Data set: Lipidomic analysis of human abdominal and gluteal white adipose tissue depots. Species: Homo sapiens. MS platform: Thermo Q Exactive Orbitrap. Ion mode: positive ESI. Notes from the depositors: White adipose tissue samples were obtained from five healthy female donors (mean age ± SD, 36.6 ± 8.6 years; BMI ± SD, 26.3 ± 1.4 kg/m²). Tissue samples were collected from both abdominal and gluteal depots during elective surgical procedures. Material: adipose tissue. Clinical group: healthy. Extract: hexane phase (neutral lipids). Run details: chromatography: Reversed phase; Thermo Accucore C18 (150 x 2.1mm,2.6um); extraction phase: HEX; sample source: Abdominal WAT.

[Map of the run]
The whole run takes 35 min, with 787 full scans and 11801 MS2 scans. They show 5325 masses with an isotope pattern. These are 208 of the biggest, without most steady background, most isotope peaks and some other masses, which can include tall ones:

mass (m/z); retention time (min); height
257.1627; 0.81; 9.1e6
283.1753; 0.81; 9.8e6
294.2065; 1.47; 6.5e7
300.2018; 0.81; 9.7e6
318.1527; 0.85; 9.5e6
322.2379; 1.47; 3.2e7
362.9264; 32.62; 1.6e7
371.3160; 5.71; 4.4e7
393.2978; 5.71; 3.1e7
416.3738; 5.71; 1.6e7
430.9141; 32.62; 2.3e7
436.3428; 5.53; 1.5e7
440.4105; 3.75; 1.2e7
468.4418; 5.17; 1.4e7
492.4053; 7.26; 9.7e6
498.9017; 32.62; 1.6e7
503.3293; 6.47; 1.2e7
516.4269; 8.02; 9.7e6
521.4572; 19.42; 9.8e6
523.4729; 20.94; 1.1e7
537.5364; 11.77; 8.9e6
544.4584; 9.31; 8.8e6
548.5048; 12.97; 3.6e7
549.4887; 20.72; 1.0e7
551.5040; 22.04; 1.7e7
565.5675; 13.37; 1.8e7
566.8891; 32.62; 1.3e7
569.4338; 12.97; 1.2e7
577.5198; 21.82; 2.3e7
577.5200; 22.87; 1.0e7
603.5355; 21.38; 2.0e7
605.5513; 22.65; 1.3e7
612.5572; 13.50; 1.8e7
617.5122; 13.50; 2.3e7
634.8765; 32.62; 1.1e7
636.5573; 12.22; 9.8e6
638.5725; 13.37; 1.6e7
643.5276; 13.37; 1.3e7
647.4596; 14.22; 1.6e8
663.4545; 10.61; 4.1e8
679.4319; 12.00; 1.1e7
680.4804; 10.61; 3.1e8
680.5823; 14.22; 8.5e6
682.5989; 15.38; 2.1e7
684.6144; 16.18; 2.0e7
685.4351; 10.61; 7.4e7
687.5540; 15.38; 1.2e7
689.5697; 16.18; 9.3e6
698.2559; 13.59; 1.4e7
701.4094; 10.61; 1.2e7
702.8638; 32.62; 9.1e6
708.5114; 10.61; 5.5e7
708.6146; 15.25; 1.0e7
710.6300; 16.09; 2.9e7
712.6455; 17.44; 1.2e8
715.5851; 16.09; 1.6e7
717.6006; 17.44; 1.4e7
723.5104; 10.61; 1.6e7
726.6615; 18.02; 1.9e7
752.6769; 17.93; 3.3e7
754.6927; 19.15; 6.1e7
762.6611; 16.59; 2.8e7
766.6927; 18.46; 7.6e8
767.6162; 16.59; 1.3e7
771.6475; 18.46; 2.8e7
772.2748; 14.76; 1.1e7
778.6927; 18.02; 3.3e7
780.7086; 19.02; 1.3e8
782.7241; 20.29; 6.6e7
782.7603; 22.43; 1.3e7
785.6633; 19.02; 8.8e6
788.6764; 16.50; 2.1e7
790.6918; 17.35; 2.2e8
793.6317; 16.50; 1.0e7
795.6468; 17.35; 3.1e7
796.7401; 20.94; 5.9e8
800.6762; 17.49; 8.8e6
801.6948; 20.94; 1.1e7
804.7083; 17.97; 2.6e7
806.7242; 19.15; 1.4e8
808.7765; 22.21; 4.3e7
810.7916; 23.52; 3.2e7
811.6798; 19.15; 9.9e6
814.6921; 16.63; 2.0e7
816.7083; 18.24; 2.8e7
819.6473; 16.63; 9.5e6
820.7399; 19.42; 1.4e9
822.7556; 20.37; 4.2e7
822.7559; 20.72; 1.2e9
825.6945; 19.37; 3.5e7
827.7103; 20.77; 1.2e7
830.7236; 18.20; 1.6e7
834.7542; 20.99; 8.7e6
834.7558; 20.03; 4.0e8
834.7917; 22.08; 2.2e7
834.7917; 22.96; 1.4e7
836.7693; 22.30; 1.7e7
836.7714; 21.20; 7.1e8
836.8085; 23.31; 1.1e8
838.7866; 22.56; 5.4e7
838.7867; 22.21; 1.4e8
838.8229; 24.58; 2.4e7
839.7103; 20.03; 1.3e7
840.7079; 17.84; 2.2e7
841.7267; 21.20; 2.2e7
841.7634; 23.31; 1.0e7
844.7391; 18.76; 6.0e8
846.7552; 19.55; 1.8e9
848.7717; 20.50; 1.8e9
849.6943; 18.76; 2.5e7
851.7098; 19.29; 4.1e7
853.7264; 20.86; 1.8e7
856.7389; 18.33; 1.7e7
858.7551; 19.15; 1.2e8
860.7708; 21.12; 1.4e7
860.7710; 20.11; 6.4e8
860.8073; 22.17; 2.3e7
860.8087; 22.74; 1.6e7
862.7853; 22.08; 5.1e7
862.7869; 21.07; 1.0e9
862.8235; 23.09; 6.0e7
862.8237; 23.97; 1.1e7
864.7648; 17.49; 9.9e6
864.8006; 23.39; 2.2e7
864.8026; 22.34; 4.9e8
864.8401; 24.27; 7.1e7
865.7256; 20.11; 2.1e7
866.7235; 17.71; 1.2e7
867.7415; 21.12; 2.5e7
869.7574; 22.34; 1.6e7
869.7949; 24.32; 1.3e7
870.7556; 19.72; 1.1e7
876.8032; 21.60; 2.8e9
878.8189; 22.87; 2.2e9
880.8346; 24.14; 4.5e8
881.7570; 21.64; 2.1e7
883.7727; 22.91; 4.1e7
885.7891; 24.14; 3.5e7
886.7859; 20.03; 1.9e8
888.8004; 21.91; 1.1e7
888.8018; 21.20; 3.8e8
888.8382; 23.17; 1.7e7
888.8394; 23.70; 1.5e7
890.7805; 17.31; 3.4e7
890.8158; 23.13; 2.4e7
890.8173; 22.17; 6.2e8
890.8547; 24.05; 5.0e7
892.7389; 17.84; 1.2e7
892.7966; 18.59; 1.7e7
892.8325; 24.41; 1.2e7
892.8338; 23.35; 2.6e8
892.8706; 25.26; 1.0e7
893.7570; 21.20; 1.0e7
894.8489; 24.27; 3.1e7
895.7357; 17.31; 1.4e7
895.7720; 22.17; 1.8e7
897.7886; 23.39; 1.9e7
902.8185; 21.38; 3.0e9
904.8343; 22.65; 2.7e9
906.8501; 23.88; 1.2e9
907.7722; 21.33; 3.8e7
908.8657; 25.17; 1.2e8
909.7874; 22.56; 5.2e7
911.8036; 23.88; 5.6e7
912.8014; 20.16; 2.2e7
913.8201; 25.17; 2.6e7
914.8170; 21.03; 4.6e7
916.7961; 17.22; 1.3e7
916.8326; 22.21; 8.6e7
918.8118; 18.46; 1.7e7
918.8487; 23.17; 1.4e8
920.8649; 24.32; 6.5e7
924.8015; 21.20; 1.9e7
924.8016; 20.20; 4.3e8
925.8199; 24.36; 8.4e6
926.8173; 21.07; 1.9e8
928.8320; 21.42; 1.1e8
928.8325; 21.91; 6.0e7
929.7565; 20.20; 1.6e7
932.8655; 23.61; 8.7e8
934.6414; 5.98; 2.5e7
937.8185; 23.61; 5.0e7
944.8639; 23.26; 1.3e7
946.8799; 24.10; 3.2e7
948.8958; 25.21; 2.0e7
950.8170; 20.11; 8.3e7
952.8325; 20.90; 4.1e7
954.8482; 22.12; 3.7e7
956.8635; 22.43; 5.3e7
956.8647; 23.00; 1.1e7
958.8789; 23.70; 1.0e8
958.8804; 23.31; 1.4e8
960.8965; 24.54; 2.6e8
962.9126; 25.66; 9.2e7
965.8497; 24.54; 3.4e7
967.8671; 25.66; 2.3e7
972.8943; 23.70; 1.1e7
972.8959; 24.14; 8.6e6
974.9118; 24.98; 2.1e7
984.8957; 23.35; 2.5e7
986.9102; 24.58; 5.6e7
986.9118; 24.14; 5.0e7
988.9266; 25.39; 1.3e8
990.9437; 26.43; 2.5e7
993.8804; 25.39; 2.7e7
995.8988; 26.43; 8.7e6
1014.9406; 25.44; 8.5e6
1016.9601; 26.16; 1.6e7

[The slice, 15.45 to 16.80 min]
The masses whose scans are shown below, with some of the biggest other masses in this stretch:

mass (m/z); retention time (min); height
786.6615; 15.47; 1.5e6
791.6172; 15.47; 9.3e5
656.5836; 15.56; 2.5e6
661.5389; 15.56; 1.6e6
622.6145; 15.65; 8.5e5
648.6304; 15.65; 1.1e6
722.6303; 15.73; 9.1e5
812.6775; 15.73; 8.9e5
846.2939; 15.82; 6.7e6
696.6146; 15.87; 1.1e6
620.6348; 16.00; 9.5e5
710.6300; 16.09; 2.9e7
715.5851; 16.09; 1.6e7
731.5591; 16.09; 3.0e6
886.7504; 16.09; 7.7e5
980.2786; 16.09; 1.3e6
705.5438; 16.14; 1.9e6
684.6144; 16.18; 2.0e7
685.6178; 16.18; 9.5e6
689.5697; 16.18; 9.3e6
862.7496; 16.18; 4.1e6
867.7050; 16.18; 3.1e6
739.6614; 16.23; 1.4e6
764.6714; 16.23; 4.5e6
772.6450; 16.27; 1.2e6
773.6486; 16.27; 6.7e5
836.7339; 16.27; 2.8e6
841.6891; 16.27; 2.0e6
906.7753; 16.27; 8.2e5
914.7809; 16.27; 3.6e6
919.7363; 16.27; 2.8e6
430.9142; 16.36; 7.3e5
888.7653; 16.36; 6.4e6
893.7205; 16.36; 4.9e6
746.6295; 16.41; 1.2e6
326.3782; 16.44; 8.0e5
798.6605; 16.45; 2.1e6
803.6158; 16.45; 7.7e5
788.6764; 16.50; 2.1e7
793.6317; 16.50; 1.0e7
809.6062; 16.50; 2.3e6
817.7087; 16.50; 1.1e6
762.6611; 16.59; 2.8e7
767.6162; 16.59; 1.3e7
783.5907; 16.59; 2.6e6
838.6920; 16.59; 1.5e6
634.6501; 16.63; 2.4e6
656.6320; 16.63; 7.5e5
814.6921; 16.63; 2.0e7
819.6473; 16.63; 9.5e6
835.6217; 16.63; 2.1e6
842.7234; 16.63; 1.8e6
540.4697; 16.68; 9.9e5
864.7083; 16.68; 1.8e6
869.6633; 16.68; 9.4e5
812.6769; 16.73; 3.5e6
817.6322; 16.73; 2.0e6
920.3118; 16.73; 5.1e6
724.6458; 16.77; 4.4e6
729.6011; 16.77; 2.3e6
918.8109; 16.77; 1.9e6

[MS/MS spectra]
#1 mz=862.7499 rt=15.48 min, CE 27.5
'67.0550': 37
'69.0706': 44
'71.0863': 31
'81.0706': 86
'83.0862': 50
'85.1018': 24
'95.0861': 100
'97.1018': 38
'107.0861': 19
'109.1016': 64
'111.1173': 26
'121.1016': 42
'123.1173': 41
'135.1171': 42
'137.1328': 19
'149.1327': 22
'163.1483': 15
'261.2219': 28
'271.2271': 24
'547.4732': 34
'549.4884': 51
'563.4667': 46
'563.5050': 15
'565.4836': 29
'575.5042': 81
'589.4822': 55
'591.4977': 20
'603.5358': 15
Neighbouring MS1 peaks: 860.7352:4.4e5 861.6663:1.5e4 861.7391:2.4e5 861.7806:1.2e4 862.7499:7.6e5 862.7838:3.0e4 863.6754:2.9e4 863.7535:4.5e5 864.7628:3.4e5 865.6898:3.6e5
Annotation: Best ion formula, uncertain: C53H100NO7+.
Peak assignments:
67.0550 C5H7+
69.0706 C5H9+
71.0863 C5H11+
81.0706 C6H9+
83.0862 C6H11+
85.1018 C6H13+
95.0861 C7H11+
97.1018 C7H13+
107.0861 C8H11+
109.1016 C8H13+
111.1173 C8H15+
137.1328 C10H17+
149.1327 C11H17+
163.1483 C12H19+
261.2219 C18H29O+
271.2271 C16H31O3+
547.4732 C35H63O4+
549.4884 C35H65O4+
563.5050 C36H67O4+
565.4836 C35H65O5+
575.5042 C37H67O4+
603.5358 C39H71O4+

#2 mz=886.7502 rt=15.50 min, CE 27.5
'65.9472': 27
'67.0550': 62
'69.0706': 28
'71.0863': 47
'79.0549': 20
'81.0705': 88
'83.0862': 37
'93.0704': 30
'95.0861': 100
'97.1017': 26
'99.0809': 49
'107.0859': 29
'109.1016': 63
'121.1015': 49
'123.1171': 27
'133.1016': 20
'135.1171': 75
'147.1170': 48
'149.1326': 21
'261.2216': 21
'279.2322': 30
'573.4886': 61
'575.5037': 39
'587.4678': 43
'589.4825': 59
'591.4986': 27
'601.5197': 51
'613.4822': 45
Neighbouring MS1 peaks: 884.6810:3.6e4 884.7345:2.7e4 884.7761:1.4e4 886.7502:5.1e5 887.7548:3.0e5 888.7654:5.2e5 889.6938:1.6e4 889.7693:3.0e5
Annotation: Best ion formula, uncertain: C55H100NO7+.
Peak assignments:
67.0550 C5H7+
69.0706 C5H9+
71.0863 C5H11+
79.0549 C6H7+
81.0705 C6H9+
83.0862 C6H11+
93.0704 C7H9+
95.0861 C7H11+
97.1017 C7H13+
99.0809 C6H11O+
107.0859 C8H11+
109.1016 C8H13+
133.1016 C10H13+
147.1170 C11H15+
149.1326 C11H17+
261.2216 C18H29O+
279.2322 C18H31O2+
573.4886 C37H65O4+
587.4678 C37H63O5+
601.5197 C39H69O4+

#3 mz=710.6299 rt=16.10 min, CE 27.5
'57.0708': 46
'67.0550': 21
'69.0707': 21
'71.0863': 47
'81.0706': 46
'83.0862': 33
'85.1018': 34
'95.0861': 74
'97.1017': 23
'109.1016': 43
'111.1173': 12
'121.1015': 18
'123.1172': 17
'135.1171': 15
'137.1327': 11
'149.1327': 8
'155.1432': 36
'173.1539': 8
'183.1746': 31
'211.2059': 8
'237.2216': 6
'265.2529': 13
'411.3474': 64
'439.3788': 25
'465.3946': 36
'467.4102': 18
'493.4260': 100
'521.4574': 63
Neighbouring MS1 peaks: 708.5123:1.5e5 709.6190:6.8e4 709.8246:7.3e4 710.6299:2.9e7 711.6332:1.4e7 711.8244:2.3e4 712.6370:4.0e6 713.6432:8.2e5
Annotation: Level 3: TG 40:1 | C43H80O6 | [M+NH4]+.
Peak assignments:
57.0708 C4H9+
67.0550 C5H7+
69.0707 C5H9+
71.0863 C5H11+
81.0706 C6H9+
83.0862 C6H11+
85.1018 C6H13+
95.0861 C7H11+
97.1017 C7H13+
109.1016 C8H13+
111.1173 C8H15+
137.1327 C10H17+
149.1327 C11H17+
155.1432 C10H19O+
173.1539 C10H21O2+
183.1746 C12H23O+
211.2059 C14H27O+
237.2216 C16H29O+
265.2529 C18H33O+
411.3474 C25H47O4+
439.3788 C27H51O4+
465.3946 C29H53O4+
467.4102 C29H55O4+
493.4260 C31H57O4+
521.4574 C33H61O4+

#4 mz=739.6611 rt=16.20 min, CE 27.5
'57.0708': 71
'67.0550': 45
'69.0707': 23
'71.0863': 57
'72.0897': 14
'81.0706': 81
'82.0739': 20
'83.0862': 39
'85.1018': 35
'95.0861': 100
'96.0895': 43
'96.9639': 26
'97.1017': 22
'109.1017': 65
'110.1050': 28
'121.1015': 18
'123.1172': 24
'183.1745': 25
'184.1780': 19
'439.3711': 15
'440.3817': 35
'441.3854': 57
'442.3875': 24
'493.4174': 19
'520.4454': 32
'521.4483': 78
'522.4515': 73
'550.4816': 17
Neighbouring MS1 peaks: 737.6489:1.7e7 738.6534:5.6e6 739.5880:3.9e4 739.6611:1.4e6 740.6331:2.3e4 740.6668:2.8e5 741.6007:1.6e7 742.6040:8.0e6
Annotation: By mass alone: 109.1017 C8H13+, 97.1017 C7H13+, 95.0861 C7H11+, 85.1018 C6H13+, 83.0862 C6H11+, 81.0706 C6H9+, 71.0863 C5H11+, 69.0707 C5H9+, 67.0550 C5H7+.

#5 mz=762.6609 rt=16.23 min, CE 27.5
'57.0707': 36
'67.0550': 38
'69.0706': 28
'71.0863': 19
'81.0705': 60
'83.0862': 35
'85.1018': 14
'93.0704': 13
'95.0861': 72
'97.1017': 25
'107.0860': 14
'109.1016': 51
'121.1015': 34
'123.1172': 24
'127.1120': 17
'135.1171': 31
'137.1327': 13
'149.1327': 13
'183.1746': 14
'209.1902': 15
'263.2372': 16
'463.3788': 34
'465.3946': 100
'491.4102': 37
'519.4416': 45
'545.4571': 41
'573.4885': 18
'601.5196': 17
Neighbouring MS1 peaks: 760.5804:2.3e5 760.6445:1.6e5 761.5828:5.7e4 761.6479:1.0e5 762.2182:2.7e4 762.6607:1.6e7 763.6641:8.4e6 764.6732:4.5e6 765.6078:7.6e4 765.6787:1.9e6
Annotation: Level 3: TG 44:3 | C47H84O6 | [M+NH4]+.
Peak assignments:
57.0707 C4H9+
67.0550 C5H7+
69.0706 C5H9+
71.0863 C5H11+
81.0705 C6H9+
83.0862 C6H11+
85.1018 C6H13+
93.0704 C7H9+
95.0861 C7H11+
97.1017 C7H13+
107.0860 C8H11+
109.1016 C8H13+
127.1120 C8H15O+
137.1327 C10H17+
149.1327 C11H17+
183.1746 C12H23O+
209.1902 C14H25O+
263.2372 C18H31O+
463.3788 C29H51O4+
465.3946 C29H53O4+
491.4102 C31H55O4+
519.4416 C33H59O4+
545.4571 C35H61O4+
573.4885 C37H65O4+
601.5196 C39H69O4+

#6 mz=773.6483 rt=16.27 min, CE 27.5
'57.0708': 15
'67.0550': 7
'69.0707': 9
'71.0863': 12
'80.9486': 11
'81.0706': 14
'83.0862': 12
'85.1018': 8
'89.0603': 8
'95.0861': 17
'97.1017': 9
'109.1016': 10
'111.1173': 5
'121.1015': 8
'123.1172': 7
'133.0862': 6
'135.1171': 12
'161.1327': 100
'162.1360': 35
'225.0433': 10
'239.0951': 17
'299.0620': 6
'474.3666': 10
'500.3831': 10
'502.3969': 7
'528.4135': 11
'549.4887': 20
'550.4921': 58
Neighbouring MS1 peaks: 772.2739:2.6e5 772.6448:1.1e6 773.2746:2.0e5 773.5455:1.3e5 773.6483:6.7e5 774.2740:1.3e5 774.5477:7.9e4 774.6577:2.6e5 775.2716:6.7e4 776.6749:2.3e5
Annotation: Best ion formula, uncertain: C48H86NO6+.

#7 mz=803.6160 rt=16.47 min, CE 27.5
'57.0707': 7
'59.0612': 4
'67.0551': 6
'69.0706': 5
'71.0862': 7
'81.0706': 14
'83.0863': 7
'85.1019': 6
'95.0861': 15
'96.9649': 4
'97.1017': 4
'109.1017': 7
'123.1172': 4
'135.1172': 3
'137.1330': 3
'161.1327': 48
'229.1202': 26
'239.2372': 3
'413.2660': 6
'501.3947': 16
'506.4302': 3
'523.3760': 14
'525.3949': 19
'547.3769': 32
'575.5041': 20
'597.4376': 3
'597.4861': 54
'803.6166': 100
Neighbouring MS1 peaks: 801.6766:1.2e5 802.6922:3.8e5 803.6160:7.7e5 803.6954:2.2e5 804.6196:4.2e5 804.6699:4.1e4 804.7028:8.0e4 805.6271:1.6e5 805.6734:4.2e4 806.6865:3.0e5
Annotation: Likely formula C50H84O6 ([M+Na]+, ion C50H84NaO6+). Likely class: Glycerolipids.
Peak assignments:
57.0707 C4H9+
67.0551 C5H7+
69.0706 C5H9+
71.0862 C5H11+
81.0706 C6H9+
83.0863 C6H11+
85.1019 C6H13+
95.0861 C7H11+
97.1017 C7H13+
109.1017 C8H13+
137.1330 C10H17+
161.1327 C12H17+
229.1202 C13H18NaO2+
239.2372 C16H31O+
547.3769 C34H52NaO4+
597.4861 C37H66NaO4+
803.6166 C50H84NaO6+ precursor

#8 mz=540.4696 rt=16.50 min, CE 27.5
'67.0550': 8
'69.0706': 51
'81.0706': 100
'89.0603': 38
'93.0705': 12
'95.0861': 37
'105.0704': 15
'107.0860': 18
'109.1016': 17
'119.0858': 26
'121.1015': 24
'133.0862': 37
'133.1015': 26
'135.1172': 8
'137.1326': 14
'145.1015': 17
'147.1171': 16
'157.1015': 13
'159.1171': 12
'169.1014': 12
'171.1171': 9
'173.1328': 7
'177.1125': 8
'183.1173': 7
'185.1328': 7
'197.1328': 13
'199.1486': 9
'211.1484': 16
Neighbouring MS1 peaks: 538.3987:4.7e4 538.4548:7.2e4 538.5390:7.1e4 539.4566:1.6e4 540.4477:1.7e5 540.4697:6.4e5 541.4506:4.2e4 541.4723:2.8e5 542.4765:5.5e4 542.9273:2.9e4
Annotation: By mass alone: 173.1328 C13H17+, 171.1171 C13H15+, 169.1014 C13H13+, 159.1171 C12H15+, 157.1015 C12H13+, 147.1171 C11H15+, 145.1015 C11H13+, 137.1326 C10H17+, 133.1015 C10H13+, 133.0862 C6H13O3+, 119.0858 C9H11+, 109.1016 C8H13+, 107.0860 C8H11+, 105.0704 C8H9+, 95.0861 C7H11+, 93.0705 C7H9+, 89.0603 C4H9O2+, 81.0706 C6H9+, 69.0706 C5H9+, 67.0550 C5H7+. Commonly read as 133.0862 (polyethylene glycol unit), 89.0603 (polyethylene glycol unit), though other structures fit.

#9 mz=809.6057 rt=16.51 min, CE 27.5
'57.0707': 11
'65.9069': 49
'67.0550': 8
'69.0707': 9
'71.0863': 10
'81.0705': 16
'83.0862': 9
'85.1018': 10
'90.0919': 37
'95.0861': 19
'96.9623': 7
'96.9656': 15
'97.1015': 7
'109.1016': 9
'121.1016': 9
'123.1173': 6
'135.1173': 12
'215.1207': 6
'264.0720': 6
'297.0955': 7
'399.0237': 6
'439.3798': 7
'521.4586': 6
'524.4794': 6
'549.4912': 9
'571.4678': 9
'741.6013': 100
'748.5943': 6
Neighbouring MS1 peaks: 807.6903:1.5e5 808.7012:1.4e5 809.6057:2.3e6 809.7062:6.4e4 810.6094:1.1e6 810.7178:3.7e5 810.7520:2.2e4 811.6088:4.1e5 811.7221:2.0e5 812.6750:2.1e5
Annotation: The ion is C49H86KO6+. This ion alone may not settle the call.

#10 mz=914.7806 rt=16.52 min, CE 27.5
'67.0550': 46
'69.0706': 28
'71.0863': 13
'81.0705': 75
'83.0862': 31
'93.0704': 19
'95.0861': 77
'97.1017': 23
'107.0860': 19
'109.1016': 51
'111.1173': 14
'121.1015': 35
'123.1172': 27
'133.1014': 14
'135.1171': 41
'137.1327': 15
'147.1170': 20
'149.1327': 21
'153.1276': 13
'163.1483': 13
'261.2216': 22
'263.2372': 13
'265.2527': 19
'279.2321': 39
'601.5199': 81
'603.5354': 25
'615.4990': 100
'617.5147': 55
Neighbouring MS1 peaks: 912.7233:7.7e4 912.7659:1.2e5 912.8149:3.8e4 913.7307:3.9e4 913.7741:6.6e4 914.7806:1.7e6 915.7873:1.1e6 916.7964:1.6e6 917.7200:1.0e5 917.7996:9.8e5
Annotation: Best ion formula, uncertain: C57H104NO7+.
Peak assignments:
67.0550 C5H7+
69.0706 C5H9+
71.0863 C5H11+
81.0705 C6H9+
83.0862 C6H11+
93.0704 C7H9+
95.0861 C7H11+
97.1017 C7H13+
107.0860 C8H11+
109.1016 C8H13+
111.1173 C8H15+
133.1014 C10H13+
137.1327 C10H17+
147.1170 C11H15+
149.1327 C11H17+
153.1276 C10H17O+
163.1483 C12H19+
261.2216 C18H29O+
263.2372 C18H31O+
279.2321 C18H31O2+
601.5199 C39H69O4+
603.5354 C39H71O4+
615.4990 C39H67O5+
617.5147 C39H69O5+

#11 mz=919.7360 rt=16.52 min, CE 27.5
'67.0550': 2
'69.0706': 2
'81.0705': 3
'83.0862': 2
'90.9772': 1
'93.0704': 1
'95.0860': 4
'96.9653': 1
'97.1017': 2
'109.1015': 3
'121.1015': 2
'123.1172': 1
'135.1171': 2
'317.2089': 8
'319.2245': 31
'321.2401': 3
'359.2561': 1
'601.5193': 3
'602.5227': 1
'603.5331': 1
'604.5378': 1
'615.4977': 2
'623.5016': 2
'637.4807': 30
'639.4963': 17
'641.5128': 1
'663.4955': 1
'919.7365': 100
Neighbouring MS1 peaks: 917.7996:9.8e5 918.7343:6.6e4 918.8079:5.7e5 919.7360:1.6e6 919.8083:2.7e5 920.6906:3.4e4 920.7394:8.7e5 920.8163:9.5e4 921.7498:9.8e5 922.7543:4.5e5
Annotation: Best ion formula, uncertain: C57H100NaO7+.

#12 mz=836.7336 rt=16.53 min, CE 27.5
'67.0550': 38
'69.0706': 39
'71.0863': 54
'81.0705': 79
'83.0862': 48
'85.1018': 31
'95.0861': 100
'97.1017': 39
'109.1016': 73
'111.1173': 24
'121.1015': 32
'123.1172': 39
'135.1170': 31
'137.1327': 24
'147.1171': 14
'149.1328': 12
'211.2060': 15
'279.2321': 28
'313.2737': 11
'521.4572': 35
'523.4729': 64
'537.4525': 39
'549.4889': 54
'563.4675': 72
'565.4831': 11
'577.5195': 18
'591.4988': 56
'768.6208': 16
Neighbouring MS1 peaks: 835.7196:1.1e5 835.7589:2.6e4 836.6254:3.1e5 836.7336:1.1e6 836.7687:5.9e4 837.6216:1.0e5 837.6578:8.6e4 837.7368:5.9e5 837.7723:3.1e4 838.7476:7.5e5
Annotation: Best ion formula, uncertain: C51H98NO7+.
Peak assignments:
67.0550 C5H7+
69.0706 C5H9+
71.0863 C5H11+
81.0705 C6H9+
83.0862 C6H11+
85.1018 C6H13+
95.0861 C7H11+
97.1017 C7H13+
109.1016 C8H13+
111.1173 C8H15+
137.1327 C10H17+
147.1171 C11H15+
149.1328 C11H17+
211.2060 C14H27O+
279.2321 C18H31O2+
521.4572 C33H61O4+
523.4729 C33H63O4+
537.4525 C33H61O5+
549.4889 C35H65O4+

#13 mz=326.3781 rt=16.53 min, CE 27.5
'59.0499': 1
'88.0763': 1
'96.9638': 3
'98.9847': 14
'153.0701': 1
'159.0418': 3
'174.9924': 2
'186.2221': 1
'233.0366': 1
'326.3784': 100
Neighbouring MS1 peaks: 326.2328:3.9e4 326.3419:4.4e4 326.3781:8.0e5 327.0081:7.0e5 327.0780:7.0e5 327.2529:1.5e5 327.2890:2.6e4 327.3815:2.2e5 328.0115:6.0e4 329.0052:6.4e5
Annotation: Best ion formula, uncertain: C22H48N+.

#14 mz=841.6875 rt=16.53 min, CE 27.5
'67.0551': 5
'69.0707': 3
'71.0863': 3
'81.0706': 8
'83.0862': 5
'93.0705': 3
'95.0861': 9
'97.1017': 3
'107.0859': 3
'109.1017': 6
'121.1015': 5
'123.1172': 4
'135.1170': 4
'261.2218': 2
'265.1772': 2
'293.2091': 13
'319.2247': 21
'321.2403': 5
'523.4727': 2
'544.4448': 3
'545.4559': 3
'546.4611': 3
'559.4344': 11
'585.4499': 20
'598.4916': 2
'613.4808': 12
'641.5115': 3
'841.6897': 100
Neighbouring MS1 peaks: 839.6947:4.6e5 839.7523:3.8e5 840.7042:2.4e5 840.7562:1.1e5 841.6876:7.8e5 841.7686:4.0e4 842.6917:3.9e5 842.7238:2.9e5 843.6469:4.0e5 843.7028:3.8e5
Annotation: Best ion formula, uncertain: C51H94NaO7+.
Peak assignments:
67.0551 C5H7+
69.0707 C5H9+
71.0863 C5H11+
81.0706 C6H9+
83.0862 C6H11+
93.0705 C7H9+
95.0861 C7H11+
97.1017 C7H13+
107.0859 C8H11+
109.1017 C8H13+
261.2218 C18H29O+
293.2091 C16H30NaO3+
319.2247 C18H32NaO3+
545.4559 C33H62NaO4+
559.4344 C33H60NaO5+
585.4499 C35H62NaO5+
613.4808 C37H66NaO5+
841.6897 C51H94NaO7+ precursor

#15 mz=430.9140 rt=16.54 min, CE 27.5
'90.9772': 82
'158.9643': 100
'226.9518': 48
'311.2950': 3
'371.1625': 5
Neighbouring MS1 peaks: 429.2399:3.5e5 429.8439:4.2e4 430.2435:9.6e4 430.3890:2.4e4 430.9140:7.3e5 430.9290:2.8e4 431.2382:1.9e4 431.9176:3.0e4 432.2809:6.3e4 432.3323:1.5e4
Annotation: Likely salt cluster ion.

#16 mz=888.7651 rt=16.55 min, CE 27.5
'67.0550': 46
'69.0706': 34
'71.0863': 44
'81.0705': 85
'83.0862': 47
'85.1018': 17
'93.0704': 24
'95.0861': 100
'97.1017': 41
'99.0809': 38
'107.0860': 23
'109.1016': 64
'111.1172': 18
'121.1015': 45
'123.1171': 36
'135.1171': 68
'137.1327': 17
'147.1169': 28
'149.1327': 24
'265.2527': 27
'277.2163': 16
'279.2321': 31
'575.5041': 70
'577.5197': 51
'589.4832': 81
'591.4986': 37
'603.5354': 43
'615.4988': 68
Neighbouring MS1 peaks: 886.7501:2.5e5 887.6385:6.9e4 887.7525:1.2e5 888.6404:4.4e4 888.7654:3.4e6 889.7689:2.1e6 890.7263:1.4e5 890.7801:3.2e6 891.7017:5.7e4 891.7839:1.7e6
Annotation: Best ion formula, uncertain: C55H102NO7+.
Peak assignments:
67.0550 C5H7+
69.0706 C5H9+
71.0863 C5H11+
81.0705 C6H9+
83.0862 C6H11+
85.1018 C6H13+
93.0704 C7H9+
95.0861 C7H11+
97.1017 C7H13+
99.0809 C6H11O+
107.0860 C8H11+
109.1016 C8H13+
111.1172 C8H15+
137.1327 C10H17+
147.1169 C11H15+
149.1327 C11H17+
575.5041 C37H67O4+
577.5197 C37H69O4+
603.5354 C39H71O4+

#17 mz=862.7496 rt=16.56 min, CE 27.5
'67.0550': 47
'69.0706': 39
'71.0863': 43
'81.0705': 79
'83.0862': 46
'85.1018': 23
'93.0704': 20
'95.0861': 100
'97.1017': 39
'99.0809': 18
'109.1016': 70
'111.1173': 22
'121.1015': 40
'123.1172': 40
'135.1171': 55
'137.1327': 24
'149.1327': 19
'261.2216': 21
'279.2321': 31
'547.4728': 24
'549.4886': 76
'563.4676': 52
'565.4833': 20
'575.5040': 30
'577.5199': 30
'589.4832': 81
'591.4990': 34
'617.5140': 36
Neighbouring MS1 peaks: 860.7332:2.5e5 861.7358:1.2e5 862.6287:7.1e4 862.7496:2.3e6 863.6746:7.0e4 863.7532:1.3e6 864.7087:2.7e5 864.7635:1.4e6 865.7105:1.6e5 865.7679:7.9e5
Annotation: Best ion formula, uncertain: C53H100NO7+.
Peak assignments:
67.0550 C5H7+
69.0706 C5H9+
71.0863 C5H11+
81.0705 C6H9+
83.0862 C6H11+
85.1018 C6H13+
93.0704 C7H9+
95.0861 C7H11+
97.1017 C7H13+
99.0809 C6H11O+
109.1016 C8H13+
111.1173 C8H15+
137.1327 C10H17+
149.1327 C11H17+
261.2216 C18H29O+
279.2321 C18H31O2+
547.4728 C35H63O4+
549.4886 C35H65O4+
563.4676 C35H63O5+
565.4833 C35H65O5+
575.5040 C37H67O4+
577.5199 C37H69O4+
589.4832 C37H65O5+
591.4990 C37H67O5+

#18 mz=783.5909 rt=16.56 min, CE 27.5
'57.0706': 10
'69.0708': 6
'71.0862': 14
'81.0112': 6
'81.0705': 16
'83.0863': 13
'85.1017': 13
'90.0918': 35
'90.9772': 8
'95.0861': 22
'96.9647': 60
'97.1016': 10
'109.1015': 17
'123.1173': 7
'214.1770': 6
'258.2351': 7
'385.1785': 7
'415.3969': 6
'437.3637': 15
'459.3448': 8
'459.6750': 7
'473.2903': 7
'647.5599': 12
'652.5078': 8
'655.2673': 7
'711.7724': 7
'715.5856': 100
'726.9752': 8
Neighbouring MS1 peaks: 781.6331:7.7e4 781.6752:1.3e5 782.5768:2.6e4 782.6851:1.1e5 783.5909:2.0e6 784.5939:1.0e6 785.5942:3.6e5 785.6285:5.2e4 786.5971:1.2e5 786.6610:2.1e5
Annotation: This mass peaks at the same time as that of scan 5, and the two masses fit one molecule, C47H84O6, as [M+NH4]+ there and [M+K]+ here. That would make the ion C47H84KO6+.

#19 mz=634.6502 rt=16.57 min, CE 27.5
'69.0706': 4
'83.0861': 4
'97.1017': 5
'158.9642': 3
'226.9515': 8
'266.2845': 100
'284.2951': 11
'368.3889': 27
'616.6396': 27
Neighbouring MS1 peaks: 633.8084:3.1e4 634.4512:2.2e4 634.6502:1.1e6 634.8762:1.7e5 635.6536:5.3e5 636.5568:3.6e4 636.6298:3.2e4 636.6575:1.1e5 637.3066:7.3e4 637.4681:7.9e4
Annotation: The ion is C42H84NO2+.

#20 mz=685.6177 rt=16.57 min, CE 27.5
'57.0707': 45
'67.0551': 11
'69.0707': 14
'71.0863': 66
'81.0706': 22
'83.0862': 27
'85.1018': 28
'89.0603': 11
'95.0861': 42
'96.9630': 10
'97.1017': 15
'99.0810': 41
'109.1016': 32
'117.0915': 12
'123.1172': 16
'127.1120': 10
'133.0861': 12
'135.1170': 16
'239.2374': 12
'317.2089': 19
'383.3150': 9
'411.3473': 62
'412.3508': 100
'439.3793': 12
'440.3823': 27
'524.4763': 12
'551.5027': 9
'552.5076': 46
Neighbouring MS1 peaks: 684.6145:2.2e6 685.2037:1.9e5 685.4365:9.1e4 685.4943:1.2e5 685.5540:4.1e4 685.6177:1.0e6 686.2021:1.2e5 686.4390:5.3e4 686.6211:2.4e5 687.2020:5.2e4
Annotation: The ion is C41H82NO6+. Likely class: Glycerolipids. The selected precursor is its M+1 isotope peak.

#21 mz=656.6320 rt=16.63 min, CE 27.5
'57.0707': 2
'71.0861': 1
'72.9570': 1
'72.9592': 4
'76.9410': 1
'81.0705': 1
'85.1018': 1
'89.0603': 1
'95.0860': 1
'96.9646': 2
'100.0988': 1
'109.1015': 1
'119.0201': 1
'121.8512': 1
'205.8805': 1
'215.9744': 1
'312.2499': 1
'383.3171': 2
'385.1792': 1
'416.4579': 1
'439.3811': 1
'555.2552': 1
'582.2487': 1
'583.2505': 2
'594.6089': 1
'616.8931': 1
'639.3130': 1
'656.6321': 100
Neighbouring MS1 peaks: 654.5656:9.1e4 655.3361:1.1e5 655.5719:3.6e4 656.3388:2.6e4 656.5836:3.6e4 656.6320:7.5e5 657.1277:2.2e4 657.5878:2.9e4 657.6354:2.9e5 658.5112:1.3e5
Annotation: The ion is C42H83NNaO2+. This ion alone may not settle the call.

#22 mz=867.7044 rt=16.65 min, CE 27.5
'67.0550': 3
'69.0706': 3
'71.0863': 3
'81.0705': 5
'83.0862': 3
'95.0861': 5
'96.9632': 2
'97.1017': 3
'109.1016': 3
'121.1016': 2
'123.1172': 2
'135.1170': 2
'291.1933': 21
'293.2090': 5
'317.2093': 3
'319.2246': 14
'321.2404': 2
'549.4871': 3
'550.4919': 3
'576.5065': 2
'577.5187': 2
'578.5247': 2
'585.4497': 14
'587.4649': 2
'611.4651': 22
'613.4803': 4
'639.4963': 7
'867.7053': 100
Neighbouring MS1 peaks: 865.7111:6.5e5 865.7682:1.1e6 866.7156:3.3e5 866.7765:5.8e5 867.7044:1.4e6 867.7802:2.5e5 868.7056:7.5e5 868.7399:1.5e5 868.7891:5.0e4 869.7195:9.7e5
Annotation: The ion is C53H96NaO7+.

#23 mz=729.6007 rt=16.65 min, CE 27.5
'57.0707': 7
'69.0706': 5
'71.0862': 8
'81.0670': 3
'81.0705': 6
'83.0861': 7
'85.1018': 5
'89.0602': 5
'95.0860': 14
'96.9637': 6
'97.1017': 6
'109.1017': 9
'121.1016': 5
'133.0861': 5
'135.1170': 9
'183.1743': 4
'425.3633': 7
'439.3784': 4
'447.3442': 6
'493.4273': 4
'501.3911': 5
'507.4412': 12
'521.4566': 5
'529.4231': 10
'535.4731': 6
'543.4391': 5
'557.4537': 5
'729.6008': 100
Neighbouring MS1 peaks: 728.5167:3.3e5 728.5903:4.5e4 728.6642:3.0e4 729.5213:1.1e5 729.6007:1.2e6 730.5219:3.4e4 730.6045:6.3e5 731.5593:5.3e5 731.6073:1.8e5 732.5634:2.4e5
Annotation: Best ion formula, uncertain: C44H82NaO6+.
Peak assignments:
57.0707 C4H9+
69.0706 C5H9+
71.0862 C5H11+
81.0705 C6H9+
83.0861 C6H11+
85.1018 C6H13+
95.0860 C7H11+
97.1017 C7H13+
109.1017 C8H13+
183.1743 C12H23O+
439.3784 C25H52NaO4+
493.4273 C31H57O4+
507.4412 C30H60NaO4+
521.4566 C31H62NaO4+
543.4391 C33H60NaO4+
729.6008 C44H82NaO6+ precursor

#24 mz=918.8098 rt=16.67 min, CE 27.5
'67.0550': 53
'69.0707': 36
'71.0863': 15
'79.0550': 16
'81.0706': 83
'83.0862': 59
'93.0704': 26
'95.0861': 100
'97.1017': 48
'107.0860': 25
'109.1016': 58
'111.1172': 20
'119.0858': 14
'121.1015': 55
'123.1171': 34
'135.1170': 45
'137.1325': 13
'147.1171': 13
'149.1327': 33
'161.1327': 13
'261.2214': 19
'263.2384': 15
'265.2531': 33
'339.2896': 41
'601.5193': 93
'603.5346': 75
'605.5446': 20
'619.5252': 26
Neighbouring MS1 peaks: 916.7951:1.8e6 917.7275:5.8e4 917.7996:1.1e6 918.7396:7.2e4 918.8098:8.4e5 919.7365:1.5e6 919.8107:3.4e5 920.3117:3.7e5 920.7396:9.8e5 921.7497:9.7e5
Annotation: Best ion formula, uncertain: C57H108NO7+.
Peak assignments:
67.0550 C5H7+
69.0707 C5H9+
71.0863 C5H11+
79.0550 C6H7+
81.0706 C6H9+
83.0862 C6H11+
93.0704 C7H9+
95.0861 C7H11+
97.1017 C7H13+
107.0860 C8H11+
109.1016 C8H13+
111.1172 C8H15+
119.0858 C9H11+
137.1325 C10H17+
147.1171 C11H15+
149.1327 C11H17+
161.1327 C12H17+
263.2384 C18H31O+
265.2531 C18H33O+

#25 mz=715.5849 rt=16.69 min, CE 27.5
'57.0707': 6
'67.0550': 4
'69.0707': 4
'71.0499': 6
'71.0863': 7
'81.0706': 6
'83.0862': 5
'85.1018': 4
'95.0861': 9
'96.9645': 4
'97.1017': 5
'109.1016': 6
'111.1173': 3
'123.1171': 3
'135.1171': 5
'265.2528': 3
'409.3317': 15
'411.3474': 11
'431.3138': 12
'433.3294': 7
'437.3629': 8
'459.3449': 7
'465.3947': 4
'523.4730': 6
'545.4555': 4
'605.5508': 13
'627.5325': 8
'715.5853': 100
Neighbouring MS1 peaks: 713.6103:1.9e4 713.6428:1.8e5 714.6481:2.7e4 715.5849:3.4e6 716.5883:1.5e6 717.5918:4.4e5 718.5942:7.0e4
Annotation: This mass peaks at the same time as that of scan 3, and the two masses fit one molecule, C43H80O6, as [M+NH4]+ there and [M+Na]+ here. So this ion is probably C43H80NaO6+.
Peak assignments:
57.0707 C4H9+
67.0550 C5H7+
69.0707 C5H9+
71.0499 C4H7O+
71.0863 C5H11+
81.0706 C6H9+
83.0862 C6H11+
85.1018 C6H13+
95.0861 C7H11+
97.1017 C7H13+
109.1016 C8H13+
111.1173 C8H15+
431.3138 C25H44NaO4+
433.3294 C25H46NaO4+
437.3629 C25H50NaO4+
459.3449 C27H48NaO4+
545.4555 C33H62NaO4+
605.5508 C37H74NaO4+
715.5853 C43H80NaO6+ precursor

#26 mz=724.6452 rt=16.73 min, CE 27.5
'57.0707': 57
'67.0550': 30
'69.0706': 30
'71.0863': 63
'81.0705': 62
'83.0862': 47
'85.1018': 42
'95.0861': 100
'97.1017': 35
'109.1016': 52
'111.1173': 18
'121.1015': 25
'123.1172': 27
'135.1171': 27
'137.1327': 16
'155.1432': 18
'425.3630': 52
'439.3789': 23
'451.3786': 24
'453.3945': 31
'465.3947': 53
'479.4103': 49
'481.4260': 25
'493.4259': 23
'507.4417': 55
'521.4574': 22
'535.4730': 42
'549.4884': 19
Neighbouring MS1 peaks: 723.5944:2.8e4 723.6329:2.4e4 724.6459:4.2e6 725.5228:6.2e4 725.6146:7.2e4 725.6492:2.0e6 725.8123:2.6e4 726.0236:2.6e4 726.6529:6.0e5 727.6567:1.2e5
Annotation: triacylglycerol; TG 41:1; C44H82O6; [M+NH4]+.
Peak assignments:
57.0707 C4H9+
67.0550 C5H7+
69.0706 C5H9+
71.0863 C5H11+
81.0705 C6H9+
83.0862 C6H11+
85.1018 C6H13+
95.0861 C7H11+
97.1017 C7H13+
109.1016 C8H13+
111.1173 C8H15+
137.1327 C10H17+
155.1432 C10H19O+
425.3630 C26H49O4+
439.3789 C27H51O4+
451.3786 C28H51O4+
453.3945 C28H53O4+
465.3947 C29H53O4+
479.4103 C30H55O4+
481.4260 C30H57O4+
493.4259 C31H57O4+
507.4417 C32H59O4+
521.4574 C33H61O4+
535.4730 C34H63O4+
549.4884 C35H65O4+

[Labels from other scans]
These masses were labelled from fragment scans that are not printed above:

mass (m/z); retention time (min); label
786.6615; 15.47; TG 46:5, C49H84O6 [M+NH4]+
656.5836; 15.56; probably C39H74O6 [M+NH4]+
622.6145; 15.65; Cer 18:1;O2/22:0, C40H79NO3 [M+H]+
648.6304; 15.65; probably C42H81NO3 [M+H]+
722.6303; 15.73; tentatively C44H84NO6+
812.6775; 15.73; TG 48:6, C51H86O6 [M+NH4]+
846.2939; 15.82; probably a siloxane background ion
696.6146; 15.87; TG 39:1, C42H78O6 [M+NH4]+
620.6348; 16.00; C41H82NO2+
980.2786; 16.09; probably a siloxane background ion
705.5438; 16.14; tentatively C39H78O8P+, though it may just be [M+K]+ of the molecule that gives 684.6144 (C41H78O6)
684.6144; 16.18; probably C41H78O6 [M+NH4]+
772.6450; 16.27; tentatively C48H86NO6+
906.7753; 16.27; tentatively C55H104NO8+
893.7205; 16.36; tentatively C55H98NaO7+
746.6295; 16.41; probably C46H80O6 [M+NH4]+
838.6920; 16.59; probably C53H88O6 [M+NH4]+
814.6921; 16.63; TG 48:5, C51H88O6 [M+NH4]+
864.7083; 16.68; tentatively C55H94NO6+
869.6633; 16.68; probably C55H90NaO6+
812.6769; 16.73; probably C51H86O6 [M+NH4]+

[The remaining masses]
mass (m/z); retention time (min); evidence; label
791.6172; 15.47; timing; probably [M+Na]+ of the molecule that gives 786.6615 (TG 46:5)
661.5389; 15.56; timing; probably [M+Na]+ of the molecule that gives 656.5836 (C39H74O6)
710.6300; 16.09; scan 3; TG 40:1, C43H80O6 [M+NH4]+
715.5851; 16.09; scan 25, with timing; probably [M+Na]+ of the molecule that gives 710.6300 (TG 40:1)
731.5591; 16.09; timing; probably [M+K]+ of the molecule that gives 710.6300 (TG 40:1)
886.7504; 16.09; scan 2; tentatively C55H100NO7+
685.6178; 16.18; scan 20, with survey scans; probably an isotope peak of 684.6144
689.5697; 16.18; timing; probably [M+Na]+ of the molecule that gives 684.6144 (C41H78O6)
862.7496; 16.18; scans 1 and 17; tentatively C53H100NO7+
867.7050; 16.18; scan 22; probably C53H96NaO7+
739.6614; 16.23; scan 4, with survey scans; probably an isotope peak of 736.6455
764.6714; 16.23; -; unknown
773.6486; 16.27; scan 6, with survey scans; probably an isotope peak of 772.6450
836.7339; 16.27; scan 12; tentatively C51H98NO7+
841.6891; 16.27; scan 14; tentatively C51H94NaO7+
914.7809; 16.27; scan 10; tentatively C57H104NO7+
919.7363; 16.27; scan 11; tentatively C57H100NaO7+
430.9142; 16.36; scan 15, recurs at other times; probably a salt cluster ion (perhaps background, or a peak's tail)
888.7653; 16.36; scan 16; tentatively C55H102NO7+
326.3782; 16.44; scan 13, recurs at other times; tentatively C22H48N+ (perhaps background, or a peak's tail)
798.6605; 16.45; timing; probably [M+NH4]+ of the molecule that gives 803.6158 (C50H84O6)
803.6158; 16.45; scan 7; probably C50H84O6 [M+Na]+
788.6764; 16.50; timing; probably [M+NH4]+ of the molecule that gives 809.6062 (C49H86O6)
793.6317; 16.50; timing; probably [M+Na]+ of the molecule that gives 809.6062 (C49H86O6)
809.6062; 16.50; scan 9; probably C49H86KO6+, which with 793.6317 and 788.6764 fits [M+K]+ of C49H86O6
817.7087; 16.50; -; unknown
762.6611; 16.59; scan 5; TG 44:3, C47H84O6 [M+NH4]+
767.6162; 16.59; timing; probably [M+Na]+ of the molecule that gives 762.6611 (TG 44:3)
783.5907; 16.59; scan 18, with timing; probably [M+K]+ of the molecule that gives 762.6611 (TG 44:3)
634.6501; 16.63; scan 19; probably C42H84NO2+
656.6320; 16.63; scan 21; probably C42H83NNaO2+
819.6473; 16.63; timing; probably [M+Na]+ of the molecule that gives 814.6921 (TG 48:5)
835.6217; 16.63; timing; probably [M+K]+ of the molecule that gives 814.6921 (TG 48:5)
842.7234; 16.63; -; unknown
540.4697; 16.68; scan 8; unknown
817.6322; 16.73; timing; probably [M+Na]+ of the molecule that gives 812.6769 (C51H86O6)
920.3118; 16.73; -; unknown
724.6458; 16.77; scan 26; TG 41:1, C44H82O6 [M+NH4]+
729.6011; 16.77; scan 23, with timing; probably [M+Na]+ of the molecule that gives 724.6458 (TG 41:1)
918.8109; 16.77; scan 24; tentatively C57H108NO7+

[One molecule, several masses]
- At 15.47 min, 2 masses probably come from one molecule, TG 46:5 (C49H84O6): 786.6615 [M+NH4]+ and 791.6172 [M+Na]+.
- At 15.56 min, 2 masses probably come from one molecule, C39H74O6: 656.5836 [M+NH4]+ and 661.5389 [M+Na]+.
- At 16.09 min, 3 masses probably come from one molecule, TG 40:1 (C43H80O6): 710.6300 [M+NH4]+, 715.5851 [M+Na]+ and 731.5591 [M+K]+.
- At 16.18 min, 2 masses probably come from one molecule, C41H78O6: 684.6144 [M+NH4]+ and 689.5697 [M+Na]+.
- At 16.45 min, 2 masses probably come from one molecule, C50H84O6: 803.6158 [M+Na]+ and 798.6605 [M+NH4]+.
- At 16.50 min, 3 masses probably come from one molecule, C49H86O6: 809.6062 [M+K]+, 793.6317 [M+Na]+ and 788.6764 [M+NH4]+.
- At 16.59 min, 3 masses probably come from one molecule, TG 44:3 (C47H84O6): 762.6611 [M+NH4]+, 767.6162 [M+Na]+ and 783.5907 [M+K]+.
- At 16.63 min, 3 masses probably come from one molecule, TG 48:5 (C51H88O6): 814.6921 [M+NH4]+, 819.6473 [M+Na]+ and 835.6217 [M+K]+.
- At 16.73 min, 2 masses probably come from one molecule, C51H86O6: 812.6769 [M+NH4]+ and 817.6322 [M+Na]+.
- At 16.77 min, 2 masses probably come from one molecule, TG 41:1 (C44H82O6): 724.6458 [M+NH4]+ and 729.6011 [M+Na]+.